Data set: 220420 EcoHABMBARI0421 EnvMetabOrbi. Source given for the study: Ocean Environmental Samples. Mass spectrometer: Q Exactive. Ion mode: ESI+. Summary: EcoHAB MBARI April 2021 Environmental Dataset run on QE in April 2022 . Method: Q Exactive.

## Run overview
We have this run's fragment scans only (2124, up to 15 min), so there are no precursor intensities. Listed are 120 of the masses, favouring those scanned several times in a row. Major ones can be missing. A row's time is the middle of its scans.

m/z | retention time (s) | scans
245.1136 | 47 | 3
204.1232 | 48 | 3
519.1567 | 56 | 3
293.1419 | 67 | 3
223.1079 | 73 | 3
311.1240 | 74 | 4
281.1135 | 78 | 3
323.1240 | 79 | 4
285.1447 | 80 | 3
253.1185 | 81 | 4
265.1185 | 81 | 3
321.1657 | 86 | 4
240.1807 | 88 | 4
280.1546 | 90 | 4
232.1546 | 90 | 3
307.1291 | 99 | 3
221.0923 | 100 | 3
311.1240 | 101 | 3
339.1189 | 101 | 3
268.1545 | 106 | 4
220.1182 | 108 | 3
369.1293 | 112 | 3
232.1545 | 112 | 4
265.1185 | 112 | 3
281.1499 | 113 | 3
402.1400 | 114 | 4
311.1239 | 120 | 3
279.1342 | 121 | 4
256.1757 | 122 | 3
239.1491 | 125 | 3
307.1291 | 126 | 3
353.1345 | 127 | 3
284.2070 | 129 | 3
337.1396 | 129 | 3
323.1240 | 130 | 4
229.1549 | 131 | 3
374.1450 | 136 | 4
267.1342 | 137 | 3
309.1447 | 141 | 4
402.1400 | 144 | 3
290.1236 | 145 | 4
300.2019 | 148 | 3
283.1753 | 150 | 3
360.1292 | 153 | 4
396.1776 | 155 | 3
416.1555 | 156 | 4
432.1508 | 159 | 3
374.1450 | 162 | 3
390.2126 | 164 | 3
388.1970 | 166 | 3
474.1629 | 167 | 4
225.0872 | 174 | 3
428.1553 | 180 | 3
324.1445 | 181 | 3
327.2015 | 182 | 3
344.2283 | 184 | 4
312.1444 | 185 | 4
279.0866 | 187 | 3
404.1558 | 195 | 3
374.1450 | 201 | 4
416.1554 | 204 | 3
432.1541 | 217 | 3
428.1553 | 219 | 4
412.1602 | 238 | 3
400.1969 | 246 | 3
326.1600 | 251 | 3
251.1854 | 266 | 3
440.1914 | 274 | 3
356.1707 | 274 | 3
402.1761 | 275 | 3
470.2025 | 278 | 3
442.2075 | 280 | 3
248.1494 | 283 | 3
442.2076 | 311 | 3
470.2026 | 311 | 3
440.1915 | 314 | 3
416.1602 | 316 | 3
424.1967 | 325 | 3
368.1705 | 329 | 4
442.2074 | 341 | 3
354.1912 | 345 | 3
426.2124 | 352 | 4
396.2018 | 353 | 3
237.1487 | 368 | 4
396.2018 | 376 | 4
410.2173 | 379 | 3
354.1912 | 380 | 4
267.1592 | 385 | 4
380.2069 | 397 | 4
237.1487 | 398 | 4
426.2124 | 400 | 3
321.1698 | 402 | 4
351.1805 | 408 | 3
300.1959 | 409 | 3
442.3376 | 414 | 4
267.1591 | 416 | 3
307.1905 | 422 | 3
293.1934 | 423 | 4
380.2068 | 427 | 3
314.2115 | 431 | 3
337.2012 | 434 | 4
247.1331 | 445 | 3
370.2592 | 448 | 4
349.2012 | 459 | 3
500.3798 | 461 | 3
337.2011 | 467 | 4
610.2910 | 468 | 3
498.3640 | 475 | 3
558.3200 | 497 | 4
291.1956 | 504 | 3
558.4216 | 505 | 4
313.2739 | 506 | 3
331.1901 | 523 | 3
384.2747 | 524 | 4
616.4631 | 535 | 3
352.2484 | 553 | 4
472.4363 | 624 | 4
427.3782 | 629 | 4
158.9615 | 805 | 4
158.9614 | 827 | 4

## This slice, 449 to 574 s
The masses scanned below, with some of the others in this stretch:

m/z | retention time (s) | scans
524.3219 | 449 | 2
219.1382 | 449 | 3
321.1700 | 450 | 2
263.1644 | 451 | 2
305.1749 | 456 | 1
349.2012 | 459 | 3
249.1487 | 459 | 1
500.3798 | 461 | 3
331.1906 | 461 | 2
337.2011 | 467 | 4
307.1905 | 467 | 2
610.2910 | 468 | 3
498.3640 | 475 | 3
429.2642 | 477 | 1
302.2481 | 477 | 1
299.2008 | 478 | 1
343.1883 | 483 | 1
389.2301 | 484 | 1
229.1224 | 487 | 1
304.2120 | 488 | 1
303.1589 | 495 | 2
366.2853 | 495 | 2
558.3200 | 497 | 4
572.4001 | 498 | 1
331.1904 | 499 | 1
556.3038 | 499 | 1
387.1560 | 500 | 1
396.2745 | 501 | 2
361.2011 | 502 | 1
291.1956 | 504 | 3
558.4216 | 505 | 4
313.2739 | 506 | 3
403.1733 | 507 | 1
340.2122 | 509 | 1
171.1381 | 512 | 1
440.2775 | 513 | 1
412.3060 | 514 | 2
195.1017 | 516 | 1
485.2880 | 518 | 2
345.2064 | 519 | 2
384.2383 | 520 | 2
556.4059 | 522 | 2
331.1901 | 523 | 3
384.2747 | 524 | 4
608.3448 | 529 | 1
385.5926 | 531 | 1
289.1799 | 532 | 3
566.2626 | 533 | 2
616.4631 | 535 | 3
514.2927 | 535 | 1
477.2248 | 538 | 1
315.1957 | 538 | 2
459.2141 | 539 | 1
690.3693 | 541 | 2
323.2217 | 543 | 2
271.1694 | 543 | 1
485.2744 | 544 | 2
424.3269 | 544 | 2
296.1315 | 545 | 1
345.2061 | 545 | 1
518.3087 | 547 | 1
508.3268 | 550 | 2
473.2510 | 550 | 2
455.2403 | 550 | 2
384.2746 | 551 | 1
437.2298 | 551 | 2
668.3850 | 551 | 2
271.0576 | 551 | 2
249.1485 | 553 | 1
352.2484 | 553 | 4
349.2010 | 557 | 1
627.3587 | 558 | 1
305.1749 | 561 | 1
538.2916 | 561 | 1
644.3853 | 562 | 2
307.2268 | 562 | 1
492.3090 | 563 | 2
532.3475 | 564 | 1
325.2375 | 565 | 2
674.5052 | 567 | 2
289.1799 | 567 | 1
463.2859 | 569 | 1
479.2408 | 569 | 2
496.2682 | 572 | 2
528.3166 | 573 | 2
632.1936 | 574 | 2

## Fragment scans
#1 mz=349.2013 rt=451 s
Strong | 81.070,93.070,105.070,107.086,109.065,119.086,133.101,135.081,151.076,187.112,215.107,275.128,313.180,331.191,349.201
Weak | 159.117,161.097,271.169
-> Likely formula C20H28O5 ([M+H]+, ion C20H29O5+).
Annotated peaks:
81.070 C6H9+
93.070 C7H9+
105.070 C8H9+
107.086 C8H11+
109.065 C7H9O+
119.086 C9H11+
133.101 C10H13+
135.081 C9H11O+
151.076 C9H11O2+ (C11H18O3 lost)
159.117 C12H15+ (C8H14O5 lost)
161.097 C11H13O+ (C9H16O4 lost)
187.112 C13H15O+ (C7H14O4 lost)
215.107 C14H15O2+ (C6H14O3 lost)
271.169 C18H23O2+ (C2H6O3 lost)
275.128 C16H19O4+ (C4H10O lost)
313.180 C20H25O3+ (2 H2O lost)
331.191 C20H27O4+ (H2O lost)
349.201 precursor

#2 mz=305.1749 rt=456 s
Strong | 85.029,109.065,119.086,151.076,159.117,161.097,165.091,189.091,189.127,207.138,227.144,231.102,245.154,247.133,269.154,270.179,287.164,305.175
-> Ion formula C18H25O4+; adduct and structure open.
Annotated peaks:
85.029 C4H5O2+
109.065 C7H9O+ (C11H16O3 lost)
119.086 C9H11+ (C9H14O4 lost)
151.076 C9H11O2+ (C9H14O2 lost)
159.117 C12H15+ (C6H10O4 lost)
161.097 C11H13O+ (C7H12O3 lost)
165.091 C10H13O2+ (C8H12O2 lost)
189.091 C12H13O2+ (C6H12O2 lost)
189.127 C13H17O+ (C5H8O3 lost)
207.138 C13H19O2+ (C5H6O2 lost)
227.144 C16H19O+ (C2H6O3 lost)
231.102 C14H15O3+ (C4H10O lost)
245.154 C16H21O2+ (C2H4O2 lost)
247.133 C15H19O3+ (C3H6O lost)
269.154 C18H21O2+ (2 H2O lost)
287.164 C18H23O3+ (H2O lost)
305.175 precursor

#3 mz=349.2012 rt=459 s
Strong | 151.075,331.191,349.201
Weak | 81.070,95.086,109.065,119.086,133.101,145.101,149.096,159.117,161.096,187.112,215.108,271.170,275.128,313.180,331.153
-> Ion formula C20H29O5+; adduct and structure open.
Annotated peaks:
81.070 C6H9+
95.086 C7H11+
109.065 C7H9O+
119.086 C9H11+
133.101 C10H13+
145.101 C11H13+
149.096 C10H13O+
151.075 C9H11O2+ (C11H18O3 lost)
159.117 C12H15+ (C8H14O5 lost)
161.096 C11H13O+ (C9H16O4 lost)
187.112 C13H15O+ (C7H14O4 lost)
215.108 C14H15O2+ (C6H14O3 lost)
271.170 C18H23O2+ (C2H6O3 lost)
275.128 C16H19O4+ (C4H10O lost)
313.180 C20H25O3+ (2 H2O lost)
331.191 C20H27O4+ (H2O lost)
349.201 precursor

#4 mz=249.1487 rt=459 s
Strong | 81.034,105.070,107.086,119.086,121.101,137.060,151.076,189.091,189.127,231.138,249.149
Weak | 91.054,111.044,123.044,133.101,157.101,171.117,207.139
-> Ion formula C15H21O3+; adduct and structure open.
Annotated peaks:
81.034 C5H5O+ (C10H16O2 lost)
91.054 C7H7+ (C8H14O3 lost)
105.070 C8H9+ (C7H12O3 lost)
107.086 C8H11+ (C7H10O3 lost)
111.044 C6H7O2+ (C9H14O lost)
119.086 C9H11+ (C6H10O3 lost)
121.101 C9H13+ (C6H8O3 lost)
123.044 C7H7O2+ (C8H14O lost)
133.101 C10H13+ (C5H8O3 lost)
137.060 C8H9O2+ (C7H12O lost)
151.076 C9H11O2+ (C6H10O lost)
157.101 C12H13+ (C3H8O3 lost)
171.117 C13H15+ (C2H6O3 lost)
189.091 C12H13O2+ (C3H8O lost)
189.127 C13H17O+ (C2H4O2 lost)
207.139 C13H19O2+ (C2H2O lost)
231.138 C15H19O2+ (H2O lost)
249.149 precursor

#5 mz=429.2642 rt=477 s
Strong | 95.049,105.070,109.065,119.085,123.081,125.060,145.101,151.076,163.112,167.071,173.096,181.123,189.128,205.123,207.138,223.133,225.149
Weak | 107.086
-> Ion formula probably C26H37O5+.
Annotated peaks:
95.049 C6H7O+
105.070 C8H9+
107.086 C8H11+
109.065 C7H9O+
119.085 C9H11+
123.081 C8H11O+
125.060 C7H9O2+
145.101 C11H13+
151.076 C9H11O2+
163.112 C11H15O+
167.071 C9H11O3+
173.096 C12H13O+
181.123 C11H17O2+
189.128 C13H17O+
205.123 C13H17O2+
207.138 C13H19O2+
223.133 C13H19O3+
225.149 C13H21O3+

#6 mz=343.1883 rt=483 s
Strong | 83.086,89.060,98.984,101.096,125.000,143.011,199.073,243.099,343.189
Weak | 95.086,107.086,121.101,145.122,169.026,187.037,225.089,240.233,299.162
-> Tentatively bis(2-butoxyethyl) 2-hydroxyethyl phosphate, CCCCOCCOP(=O)(OCCO)OCCOCCCC (C14H31O7P, [M+H]+). Likely class: Organic phosphoric acids and derivatives.
Chance of each structure for C14H31O7P [M+H]+:
bis(2-butoxyethyl) 2-hydroxyethyl phosphate, CCCCOCCOP(=O)(OCCO)OCCOCCCC 0.63
CCCCOCCOCCOP(=O)(O)OCCOCCCC (in silico) 0.05
not listed 0.32
Annotated peaks:
83.086 C6H11+
89.060 C4H9O2+
98.984 H4O4P+
101.096 C6H13O+
125.000 C2H6O4P+
143.011 C2H8O5P+
169.026 C4H10O5P+ (C10H22O2 lost)
187.037 C4H12O6P+ (C10H20O lost)
199.073 C6H16O5P+ (C8H16O2 lost)
243.099 C8H20O6P+ (C6H12O lost)
299.162 C12H28O6P+ (C2H4O lost)
343.189 precursor

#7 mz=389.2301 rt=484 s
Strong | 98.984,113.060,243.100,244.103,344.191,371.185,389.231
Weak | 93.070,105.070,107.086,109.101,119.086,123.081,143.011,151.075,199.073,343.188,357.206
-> Likely formula C21H34O5 ([M+Na]+, ion C21H34NaO5+).
Annotated peaks:
93.070 C7H9+
105.070 C8H9+
107.086 C8H11+
109.101 C8H13+
113.060 C6H9O2+
119.086 C9H11+
123.081 C8H11O+
143.011 C7H4NaO2+
151.075 C9H11O2+
199.073 C11H12NaO2+ (C10H22O3 lost)
243.100 C13H16NaO3+ (C8H18O2 lost)
343.188 C19H28NaO4+ (C2H6O lost)
389.231 precursor

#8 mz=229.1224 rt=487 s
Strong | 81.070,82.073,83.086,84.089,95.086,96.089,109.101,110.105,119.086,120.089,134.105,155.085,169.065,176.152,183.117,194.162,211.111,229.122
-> Likely formula C15H16O2 ([M+H]+, ion C15H17O2+).
Annotated peaks:
81.070 C6H9+ (C9H8O2 lost)
83.086 C6H11+ (C9H6O2 lost)
95.086 C7H11+ (C8H6O2 lost)
109.101 C8H13+ (C7H4O2 lost)
119.086 C9H11+ (C6H6O2 lost)
155.085 C12H11+ (C3H6O2 lost)
169.065 C12H9O+ (C3H8O lost)
183.117 C14H15+ (CH2O2 lost)
211.111 C15H15O+ (H2O lost)
229.122 precursor

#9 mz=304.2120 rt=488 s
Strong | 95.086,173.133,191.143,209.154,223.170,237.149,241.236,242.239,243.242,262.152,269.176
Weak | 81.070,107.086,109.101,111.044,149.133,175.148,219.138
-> Likely formula C15H26O5 ([M+NH4]+, ion C15H30NO5+). A better scan would help confirm this.
Annotated peaks:
81.070 C6H9+
95.086 C7H11+
107.086 C8H11+
109.101 C8H13+ (C7H17NO5 lost)
111.044 C6H7O2+
149.133 C11H17+
173.133 C13H17+
175.148 C13H19+
191.143 C13H19O+
209.154 C13H21O2+
219.138 C14H19O2+
223.170 C14H23O2+
237.149 C14H21O3+
269.176 C15H25O4+ (H2O + NH3 lost)

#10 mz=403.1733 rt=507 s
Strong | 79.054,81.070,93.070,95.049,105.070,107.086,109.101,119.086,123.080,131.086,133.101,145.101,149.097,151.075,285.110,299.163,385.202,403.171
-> Ion formula probably C20H28NaO7+. This ion alone may not settle the call.
Annotated peaks:
79.054 C6H7+
81.070 C6H9+
93.070 C7H9+
95.049 C6H7O+
105.070 C8H9+
107.086 C8H11+
109.101 C8H13+
119.086 C9H11+
123.080 C8H11O+
131.086 C10H11+
133.101 C10H13+
145.101 C11H13+
149.097 C10H13O+
151.075 C9H11O2+
285.110 C15H18NaO4+ (C5H10O3 lost)
403.171 precursor

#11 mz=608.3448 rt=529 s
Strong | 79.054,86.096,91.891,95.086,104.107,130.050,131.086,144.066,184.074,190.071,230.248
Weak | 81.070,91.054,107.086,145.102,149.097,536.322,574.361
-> By mass alone: 149.097 C10H13O+, 145.102 C11H13+, 144.066 C6H10NO3+, 131.086 C10H11+, 130.050 C5H8NO3+, 107.086 C8H11+, 104.107 C5H14NO+, 95.086 C7H11+, 91.054 C7H7+, 86.096 C5H12N+, 81.070 C6H9+, 79.054 C6H7+. Commonly read as 104.107 (choline), though other structures fit. Tentative formulas, best first: C32H50NO10+, score 0.48. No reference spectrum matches.

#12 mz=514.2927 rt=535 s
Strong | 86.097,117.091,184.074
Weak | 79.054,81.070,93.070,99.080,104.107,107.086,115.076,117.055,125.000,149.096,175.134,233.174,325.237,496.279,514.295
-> [M+H]+ of LPC 18:5, C26H44NO7P (rule-based lipid annotation).
Annotated peaks:
86.097 C5H12N+
117.055 C5H9O3+
117.091 C6H13O2+
125.000 C2H6O4P+
175.134 C9H19O3+
184.074 C5H15NO4P+
514.295 precursor

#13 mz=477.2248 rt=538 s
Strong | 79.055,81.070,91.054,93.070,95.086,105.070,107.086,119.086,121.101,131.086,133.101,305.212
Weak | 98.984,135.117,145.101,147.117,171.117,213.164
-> Likely the lipid LPG 16:4 (C22H37O9P, [M+H]+).
Annotated peaks:
79.055 C6H7+
81.070 C6H9+
91.054 C7H7+
93.070 C7H9+
95.086 C7H11+
98.984 H4O4P+
105.070 C8H9+
107.086 C8H11+
119.086 C9H11+
121.101 C9H13+
131.086 C10H11+
133.101 C10H13+
135.117 C10H15+
145.101 C11H13+
147.117 C11H15+
171.117 C13H15+
213.164 C16H21+
305.212 C19H29O3+ (C3H9O6P lost)

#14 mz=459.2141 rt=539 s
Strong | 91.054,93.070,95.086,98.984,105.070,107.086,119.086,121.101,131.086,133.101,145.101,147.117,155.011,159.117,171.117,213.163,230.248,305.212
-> Comes out with scan 13, and together they fit one molecule, C22H37O9P, as [M+H]+ there and [M+H-H2O]+ here. That would make the ion C22H36O8P+.
Annotated peaks:
91.054 C7H7+
93.070 C7H9+
95.086 C7H11+
98.984 H4O4P+
105.070 C8H9+
107.086 C8H11+
119.086 C9H11+
121.101 C9H13+
131.086 C10H11+
133.101 C10H13+
145.101 C11H13+
147.117 C11H15+
155.011 C3H8O5P+
159.117 C12H15+
171.117 C13H15+
213.163 C16H21+
305.212 C19H29O3+ (C3H7O5P lost)

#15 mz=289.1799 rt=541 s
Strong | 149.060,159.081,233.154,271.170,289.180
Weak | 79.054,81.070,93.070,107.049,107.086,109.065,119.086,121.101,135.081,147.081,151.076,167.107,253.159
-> Ion formula C18H25O3+; adduct and structure open.
Annotated peaks:
79.054 C6H7+
81.070 C6H9+
93.070 C7H9+ (C11H16O3 lost)
107.049 C7H7O+ (C11H18O2 lost)
107.086 C8H11+ (C10H14O3 lost)
109.065 C7H9O+ (C11H16O2 lost)
119.086 C9H11+ (C9H14O3 lost)
121.101 C9H13+ (C9H12O3 lost)
135.081 C9H11O+ (C9H14O2 lost)
147.081 C10H11O+ (C8H14O2 lost)
149.060 C9H9O2+ (C9H16O lost)
151.076 C9H11O2+ (C9H14O lost)
159.081 C11H11O+ (C7H14O2 lost)
167.107 C10H15O2+ (C8H10O lost)
233.154 C15H21O2+ (C3H4O lost)
253.159 C18H21O+ (2 H2O lost)
271.170 C18H23O2+ (H2O lost)
289.180 precursor

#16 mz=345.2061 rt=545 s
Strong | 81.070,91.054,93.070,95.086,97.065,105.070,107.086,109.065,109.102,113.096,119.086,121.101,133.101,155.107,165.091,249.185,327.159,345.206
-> Ion formula C21H29O4+; adduct and structure open.
Annotated peaks:
81.070 C6H9+
91.054 C7H7+
93.070 C7H9+
95.086 C7H11+
97.065 C6H9O+
105.070 C8H9+
107.086 C8H11+
109.065 C7H9O+
109.102 C8H13+
113.096 C7H13O+
119.086 C9H11+
121.101 C9H13+
133.101 C10H13+
155.107 C9H15O2+ (C12H14O2 lost)
165.091 C10H13O2+ (C11H16O2 lost)
249.185 C16H25O2+ (C5H4O2 lost)
345.206 precursor

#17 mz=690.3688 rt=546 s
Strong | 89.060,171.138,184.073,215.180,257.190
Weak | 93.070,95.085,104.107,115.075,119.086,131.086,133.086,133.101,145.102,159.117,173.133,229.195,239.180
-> Ion formula C31H57NNaO14+; adduct and structure open. This ion alone may not settle the call.
Annotated peaks:
89.060 C4H9O2+
93.070 C7H9+
95.085 C7H11+
104.107 C5H14NO+
115.075 C6H11O2+
119.086 C9H11+
131.086 C10H11+
133.086 C6H13O3+
133.101 C10H13+
145.102 C11H13+
159.117 C12H15+
171.138 C10H19O2+
173.133 C13H17+
215.180 C16H23+
229.195 C17H25+
239.180 C18H23+
257.190 C18H25O+

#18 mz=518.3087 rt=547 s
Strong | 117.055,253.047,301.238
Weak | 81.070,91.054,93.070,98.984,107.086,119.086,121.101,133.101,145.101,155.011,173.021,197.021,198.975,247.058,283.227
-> By mass alone: 117.055 C5H9O3+. Tentative formulas, best first: C27H45NNaO7+, score 0.21. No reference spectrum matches.

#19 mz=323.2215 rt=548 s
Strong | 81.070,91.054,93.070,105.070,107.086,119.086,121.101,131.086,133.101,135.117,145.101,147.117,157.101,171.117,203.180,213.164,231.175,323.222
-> Ion formula C19H31O4+; adduct and structure open.
Annotated peaks:
81.070 C6H9+
91.054 C7H7+
93.070 C7H9+
105.070 C8H9+
107.086 C8H11+
119.086 C9H11+
121.101 C9H13+
131.086 C10H11+ (C9H20O4 lost)
133.101 C10H13+ (C9H18O4 lost)
135.117 C10H15+ (C9H16O4 lost)
145.101 C11H13+ (C8H18O4 lost)
147.117 C11H15+ (C8H16O4 lost)
157.101 C12H13+
171.117 C13H15+
203.180 C15H23+ (C4H8O4 lost)
213.164 C16H21+
231.175 C16H23O+ (C3H8O3 lost)
323.222 precursor

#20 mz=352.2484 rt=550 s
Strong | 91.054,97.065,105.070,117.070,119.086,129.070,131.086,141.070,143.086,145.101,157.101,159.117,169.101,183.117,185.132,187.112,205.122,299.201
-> Likely formula C20H30O4 ([M+NH4]+, ion C20H34NO4+).
Annotated peaks:
91.054 C7H7+
97.065 C6H9O+
105.070 C8H9+
117.070 C9H9+
119.086 C9H11+
129.070 C10H9+
131.086 C10H11+
141.070 C11H9+
143.086 C11H11+
145.101 C11H13+
157.101 C12H13+
159.117 C12H15+ (C8H19NO4 lost)
169.101 C13H13+
183.117 C14H15+
185.132 C14H17+
187.112 C13H15O+
205.122 C13H17O2+ (C7H17NO2 lost)
299.201 C20H27O2+ (2 H2O + NH3 lost)

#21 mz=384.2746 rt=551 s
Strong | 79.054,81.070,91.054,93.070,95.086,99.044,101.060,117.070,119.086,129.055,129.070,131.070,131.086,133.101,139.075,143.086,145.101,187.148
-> Ion formula C21H38NO5+; adduct and structure open.
Annotated peaks:
79.054 C6H7+
81.070 C6H9+
91.054 C7H7+
93.070 C7H9+
95.086 C7H11+
99.044 C5H7O2+
101.060 C5H9O2+
117.070 C9H9+
119.086 C9H11+
129.055 C6H9O3+
129.070 C10H9+
131.070 C6H11O3+
131.086 C10H11+
133.101 C10H13+
139.075 C8H11O2+
143.086 C11H11+
145.101 C11H13+
187.148 C14H19+

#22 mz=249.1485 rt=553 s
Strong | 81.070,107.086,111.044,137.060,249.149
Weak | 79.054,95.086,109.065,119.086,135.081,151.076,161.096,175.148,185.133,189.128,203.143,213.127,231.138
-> Likely formula C15H20O3 ([M+H]+, ion C15H21O3+).
Annotated peaks:
79.054 C6H7+ (C9H14O3 lost)
81.070 C6H9+ (C9H12O3 lost)
95.086 C7H11+ (C8H10O3 lost)
107.086 C8H11+ (C7H10O3 lost)
109.065 C7H9O+ (C8H12O2 lost)
111.044 C6H7O2+ (C9H14O lost)
119.086 C9H11+ (C6H10O3 lost)
135.081 C9H11O+ (C6H10O2 lost)
137.060 C8H9O2+ (C7H12O lost)
151.076 C9H11O2+ (C6H10O lost)
161.096 C11H13O+ (C4H8O2 lost)
175.148 C13H19+ (C2H2O3 lost)
185.133 C14H17+ (CH2O2 + H2O lost)
189.128 C13H17O+ (C2H4O2 lost)
203.143 C14H19O+ (CH2O2 lost)
213.127 C15H17O+ (2 H2O lost)
231.138 C15H19O2+ (H2O lost)
249.149 precursor

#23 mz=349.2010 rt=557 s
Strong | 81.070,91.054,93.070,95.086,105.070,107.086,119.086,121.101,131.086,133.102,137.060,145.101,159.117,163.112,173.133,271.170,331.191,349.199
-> Ion formula C20H29O5+; adduct and structure open.
Annotated peaks:
81.070 C6H9+
91.054 C7H7+
93.070 C7H9+
95.086 C7H11+
105.070 C8H9+
107.086 C8H11+
119.086 C9H11+
121.101 C9H13+
131.086 C10H11+
133.102 C10H13+
137.060 C8H9O2+
145.101 C11H13+
159.117 C12H15+ (C8H14O5 lost)
163.112 C11H15O+ (C9H14O4 lost)
173.133 C13H17+ (C7H12O5 lost)
271.170 C18H23O2+ (C2H6O3 lost)
331.191 C20H27O4+ (H2O lost)
349.199 precursor

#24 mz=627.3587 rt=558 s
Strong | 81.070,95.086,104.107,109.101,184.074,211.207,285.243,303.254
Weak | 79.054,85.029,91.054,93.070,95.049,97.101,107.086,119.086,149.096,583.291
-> Losses from the precursor: C12H20O10 to 303.254. By mass alone: 149.096 C10H13O+, 119.086 C9H11+, 109.101 C8H13+, 107.086 C8H11+, 104.107 C5H14NO+, 97.101 C7H13+, 95.086 C7H11+, 95.049 C6H7O+, 93.070 C7H9+, 91.054 C7H7+, 85.029 C4H5O2+, 81.070 C6H9+, 79.054 C6H7+. No confident formula. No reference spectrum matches.

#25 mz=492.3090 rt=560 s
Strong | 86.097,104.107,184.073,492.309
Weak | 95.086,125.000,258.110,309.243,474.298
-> Lipid: LPC 16:2 (C24H46NO7P, [M+H]+).
Annotated peaks:
86.097 C5H12N+
104.107 C5H14NO+
125.000 C2H6O4P+
184.073 C5H15NO4P+
474.298 C24H45NO6P+ (H2O lost)
492.309 precursor

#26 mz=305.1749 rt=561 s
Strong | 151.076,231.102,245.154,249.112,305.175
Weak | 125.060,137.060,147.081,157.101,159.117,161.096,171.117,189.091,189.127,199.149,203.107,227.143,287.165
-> Ion formula C18H25O4+; adduct and structure open.
Annotated peaks:
125.060 C7H9O2+ (C11H16O2 lost)
137.060 C8H9O2+ (C10H16O2 lost)
147.081 C10H11O+ (C8H14O3 lost)
151.076 C9H11O2+ (C9H14O2 lost)
157.101 C12H13+ (C6H12O4 lost)
159.117 C12H15+ (C6H10O4 lost)
161.096 C11H13O+ (C7H12O3 lost)
171.117 C13H15+ (C5H10O4 lost)
189.091 C12H13O2+ (C6H12O2 lost)
189.127 C13H17O+ (C5H8O3 lost)
199.149 C15H19+ (C3H6O4 lost)
203.107 C13H15O2+ (C5H10O2 lost)
227.143 C16H19O+ (C2H6O3 lost)
231.102 C14H15O3+ (C4H10O lost)
245.154 C16H21O2+ (C2H4O2 lost)
249.112 C14H17O4+ (C4H8 lost)
287.165 C18H23O3+ (H2O lost)
305.175 precursor

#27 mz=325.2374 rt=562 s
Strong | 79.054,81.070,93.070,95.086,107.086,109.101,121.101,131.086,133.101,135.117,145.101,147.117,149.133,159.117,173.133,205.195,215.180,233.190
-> Ion formula C19H33O4+; adduct and structure open.
Annotated peaks:
79.054 C6H7+
81.070 C6H9+
93.070 C7H9+
95.086 C7H11+
107.086 C8H11+
109.101 C8H13+
121.101 C9H13+
131.086 C10H11+
133.101 C10H13+ (C9H20O4 lost)
135.117 C10H15+ (C9H18O4 lost)
145.101 C11H13+
147.117 C11H15+ (C8H18O4 lost)
149.133 C11H17+ (C8H16O4 lost)
159.117 C12H15+
173.133 C13H17+
205.195 C15H25+ (C4H8O4 lost)
215.180 C16H23+
233.190 C16H25O+ (C3H8O3 lost)

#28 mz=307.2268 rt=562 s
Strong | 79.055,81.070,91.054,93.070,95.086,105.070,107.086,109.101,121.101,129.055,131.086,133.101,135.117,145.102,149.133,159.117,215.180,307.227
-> Ion formula C19H31O3+; adduct and structure open.
Annotated peaks:
79.055 C6H7+
81.070 C6H9+
91.054 C7H7+
93.070 C7H9+
95.086 C7H11+
105.070 C8H9+
107.086 C8H11+
109.101 C8H13+ (C11H18O3 lost)
121.101 C9H13+ (C10H18O3 lost)
129.055 C6H9O3+ (C13H22 lost)
131.086 C10H11+ (C9H20O3 lost)
133.101 C10H13+ (C9H18O3 lost)
135.117 C10H15+ (C9H16O3 lost)
145.102 C11H13+ (C8H18O3 lost)
149.133 C11H17+ (C8H14O3 lost)
159.117 C12H15+ (C7H16O3 lost)
215.180 C16H23+ (C3H8O3 lost)
307.227 precursor

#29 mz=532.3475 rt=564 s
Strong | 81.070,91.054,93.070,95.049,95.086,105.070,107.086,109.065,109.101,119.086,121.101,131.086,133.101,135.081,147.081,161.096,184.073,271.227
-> By mass alone: 135.081 C9H11O+, 133.101 C10H13+, 131.086 C10H11+, 121.101 C9H13+, 119.086 C9H11+, 109.101 C8H13+, 109.065 C7H9O+, 107.086 C8H11+, 105.070 C8H9+, 95.086 C7H11+, 95.049 C6H7O+, 93.070 C7H9+, 91.054 C7H7+, 81.070 C6H9+. Commonly read as 91.054 (benzyl or tropylium), though other structures fit. Tentative formulas, best first: C27H50NO9+, score 0.49. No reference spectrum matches. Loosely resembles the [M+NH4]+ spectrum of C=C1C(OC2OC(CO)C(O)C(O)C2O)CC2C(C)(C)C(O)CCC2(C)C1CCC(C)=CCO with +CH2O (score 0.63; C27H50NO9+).

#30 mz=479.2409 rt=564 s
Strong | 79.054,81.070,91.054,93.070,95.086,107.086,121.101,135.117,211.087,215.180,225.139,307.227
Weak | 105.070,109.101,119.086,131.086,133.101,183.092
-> Likely the lipid LPG 16:3 (C22H39O9P, [M+H]+).
Annotated peaks:
79.054 C6H7+
81.070 C6H9+
91.054 C7H7+
93.070 C7H9+
95.086 C7H11+
105.070 C8H9+
107.086 C8H11+
109.101 C8H13+
119.086 C9H11+
121.101 C9H13+
131.086 C10H11+
133.101 C10H13+
135.117 C10H15+
215.180 C16H23+
307.227 C19H31O3+ (C3H9O6P lost)

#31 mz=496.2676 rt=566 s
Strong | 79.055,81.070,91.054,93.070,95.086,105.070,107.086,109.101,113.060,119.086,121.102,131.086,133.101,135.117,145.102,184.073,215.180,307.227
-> Elutes with scan 30, and the two masses fit one molecule, C22H39O9P, as [M+H]+ there and [M+NH4]+ here. That would make the ion C22H43NO9P+.
Annotated peaks:
79.055 C6H7+
81.070 C6H9+
91.054 C7H7+
93.070 C7H9+
95.086 C7H11+
105.070 C8H9+
107.086 C8H11+
109.101 C8H13+
113.060 C6H9O2+
119.086 C9H11+
121.102 C9H13+
131.086 C10H11+
133.101 C10H13+
135.117 C10H15+
145.102 C11H13+
184.073 C5H15NO4P+
215.180 C16H23+
307.227 C19H31O3+

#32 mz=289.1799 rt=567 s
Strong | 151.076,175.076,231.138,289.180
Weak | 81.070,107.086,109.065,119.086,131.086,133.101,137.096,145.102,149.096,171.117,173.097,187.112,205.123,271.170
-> Ion formula C18H25O3+; adduct and structure open. May be an in-source fragment.
Annotated peaks:
109.065 C7H9O+ (C11H16O2 lost)
137.096 C9H13O+ (C9H12O2 lost)
151.076 C9H11O2+ (C9H14O lost)
175.076 C11H11O2+ (C7H14O lost)
231.138 C15H19O2+ (C3H6O lost)
271.170 C18H23O2+ (H2O lost)
289.180 precursor

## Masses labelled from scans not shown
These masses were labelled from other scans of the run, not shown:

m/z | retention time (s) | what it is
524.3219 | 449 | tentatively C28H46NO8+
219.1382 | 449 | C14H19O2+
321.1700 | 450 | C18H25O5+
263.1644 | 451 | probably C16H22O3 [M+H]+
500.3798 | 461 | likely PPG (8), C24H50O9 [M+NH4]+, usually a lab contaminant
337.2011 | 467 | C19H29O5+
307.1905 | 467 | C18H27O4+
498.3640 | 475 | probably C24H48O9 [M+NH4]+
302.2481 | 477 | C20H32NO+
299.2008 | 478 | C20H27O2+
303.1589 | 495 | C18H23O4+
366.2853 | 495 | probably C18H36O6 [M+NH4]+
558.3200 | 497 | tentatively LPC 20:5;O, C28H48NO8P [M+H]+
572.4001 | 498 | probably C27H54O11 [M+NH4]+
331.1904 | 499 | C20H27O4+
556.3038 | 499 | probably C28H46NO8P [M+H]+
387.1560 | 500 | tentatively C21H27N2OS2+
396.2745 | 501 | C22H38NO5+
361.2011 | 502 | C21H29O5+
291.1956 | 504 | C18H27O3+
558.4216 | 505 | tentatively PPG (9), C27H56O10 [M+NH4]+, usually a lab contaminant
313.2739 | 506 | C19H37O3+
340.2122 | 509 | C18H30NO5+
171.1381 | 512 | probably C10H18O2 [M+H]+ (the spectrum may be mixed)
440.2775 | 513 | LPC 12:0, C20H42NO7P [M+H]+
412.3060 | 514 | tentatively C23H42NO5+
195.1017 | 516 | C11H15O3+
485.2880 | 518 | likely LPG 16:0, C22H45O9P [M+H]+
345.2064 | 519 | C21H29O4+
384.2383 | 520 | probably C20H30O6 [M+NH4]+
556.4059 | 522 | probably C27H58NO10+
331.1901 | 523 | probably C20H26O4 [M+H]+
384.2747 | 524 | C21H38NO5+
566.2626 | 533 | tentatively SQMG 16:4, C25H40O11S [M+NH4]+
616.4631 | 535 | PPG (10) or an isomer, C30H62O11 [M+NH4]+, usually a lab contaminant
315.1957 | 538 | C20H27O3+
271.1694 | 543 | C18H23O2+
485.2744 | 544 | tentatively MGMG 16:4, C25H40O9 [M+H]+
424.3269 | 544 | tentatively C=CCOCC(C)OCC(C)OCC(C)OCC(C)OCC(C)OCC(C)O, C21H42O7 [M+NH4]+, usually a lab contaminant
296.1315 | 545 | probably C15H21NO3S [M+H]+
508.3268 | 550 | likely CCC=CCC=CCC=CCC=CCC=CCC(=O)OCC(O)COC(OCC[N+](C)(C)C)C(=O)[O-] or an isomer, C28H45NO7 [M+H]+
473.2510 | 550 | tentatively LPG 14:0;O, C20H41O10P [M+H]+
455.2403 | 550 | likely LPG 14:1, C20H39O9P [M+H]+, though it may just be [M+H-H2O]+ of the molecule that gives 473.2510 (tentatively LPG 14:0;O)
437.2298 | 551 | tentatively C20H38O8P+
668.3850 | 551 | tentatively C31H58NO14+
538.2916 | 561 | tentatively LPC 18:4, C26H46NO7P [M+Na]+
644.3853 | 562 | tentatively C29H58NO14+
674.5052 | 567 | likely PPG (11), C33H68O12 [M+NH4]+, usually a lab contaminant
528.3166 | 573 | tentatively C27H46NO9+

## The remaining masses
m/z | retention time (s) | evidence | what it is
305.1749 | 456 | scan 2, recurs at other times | C18H25O4+ (perhaps background, or a peak's tail)
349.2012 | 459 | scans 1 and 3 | probably C20H28O5 [M+H]+
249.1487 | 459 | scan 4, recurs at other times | C15H21O3+ (perhaps background, or a peak's tail)
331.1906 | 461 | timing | probably [M+H-H2O]+ of the molecule that gives 349.2012 (C20H28O5)
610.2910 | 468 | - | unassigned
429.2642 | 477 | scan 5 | tentatively C26H37O5+
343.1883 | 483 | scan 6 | tentatively bis(2-butoxyethyl) 2-hydroxyethyl phosphate, C14H31O7P [M+H]+, usually a lab contaminant
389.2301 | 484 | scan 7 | probably C21H34O5 [M+Na]+
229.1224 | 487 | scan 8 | probably C15H16O2 [M+H]+
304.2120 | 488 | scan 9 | probably C15H26O5 [M+NH4]+
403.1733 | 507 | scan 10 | tentatively C20H28NaO7+
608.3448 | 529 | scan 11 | unassigned
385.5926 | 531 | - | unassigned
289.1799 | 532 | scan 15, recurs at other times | C18H25O3+ (perhaps background, or a peak's tail)
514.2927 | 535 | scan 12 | LPC 18:5, C26H44NO7P [M+H]+
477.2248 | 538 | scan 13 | likely LPG 16:4, C22H37O9P [M+H]+
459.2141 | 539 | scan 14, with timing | probably [M+H-H2O]+ of the molecule that gives 477.2248 (likely LPG 16:4)
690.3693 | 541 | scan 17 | probably C31H57NNaO14+
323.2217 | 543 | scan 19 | C19H31O4+
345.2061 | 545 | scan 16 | C21H29O4+
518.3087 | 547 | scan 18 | unassigned
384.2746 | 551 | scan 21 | C21H38NO5+
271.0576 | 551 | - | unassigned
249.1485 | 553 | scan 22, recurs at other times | probably C15H20O3 [M+H]+ (perhaps background, or a peak's tail)
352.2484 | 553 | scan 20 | probably C20H30O4 [M+NH4]+
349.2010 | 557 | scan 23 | C20H29O5+
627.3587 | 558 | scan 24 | unassigned
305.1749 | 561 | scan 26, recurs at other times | C18H25O4+ (perhaps background, or a peak's tail)
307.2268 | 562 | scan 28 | C19H31O3+
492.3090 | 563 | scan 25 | LPC 16:2, C24H46NO7P [M+H]+
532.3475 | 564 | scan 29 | unassigned
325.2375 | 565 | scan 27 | C19H33O4+
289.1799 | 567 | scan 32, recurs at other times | C18H25O3+ (perhaps background, or a peak's tail)
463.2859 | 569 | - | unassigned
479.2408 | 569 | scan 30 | likely LPG 16:3, C22H39O9P [M+H]+
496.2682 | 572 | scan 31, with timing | probably [M+NH4]+ of the molecule that gives 479.2408 (likely LPG 16:3)
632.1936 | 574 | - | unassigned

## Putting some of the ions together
- At 459 s, 2 masses probably come from one molecule, C20H28O5: 349.2012 [M+H]+ and 331.1906 [M+H-H2O]+.
- At 538 s, 2 masses probably come from one molecule, likely LPG 16:4 (C22H37O9P): 477.2248 [M+H]+ and 459.2141 [M+H-H2O]+.
- At 569 s, 2 masses probably come from one molecule, likely LPG 16:3 (C22H39O9P): 479.2408 [M+H]+ and 496.2682 [M+NH4]+.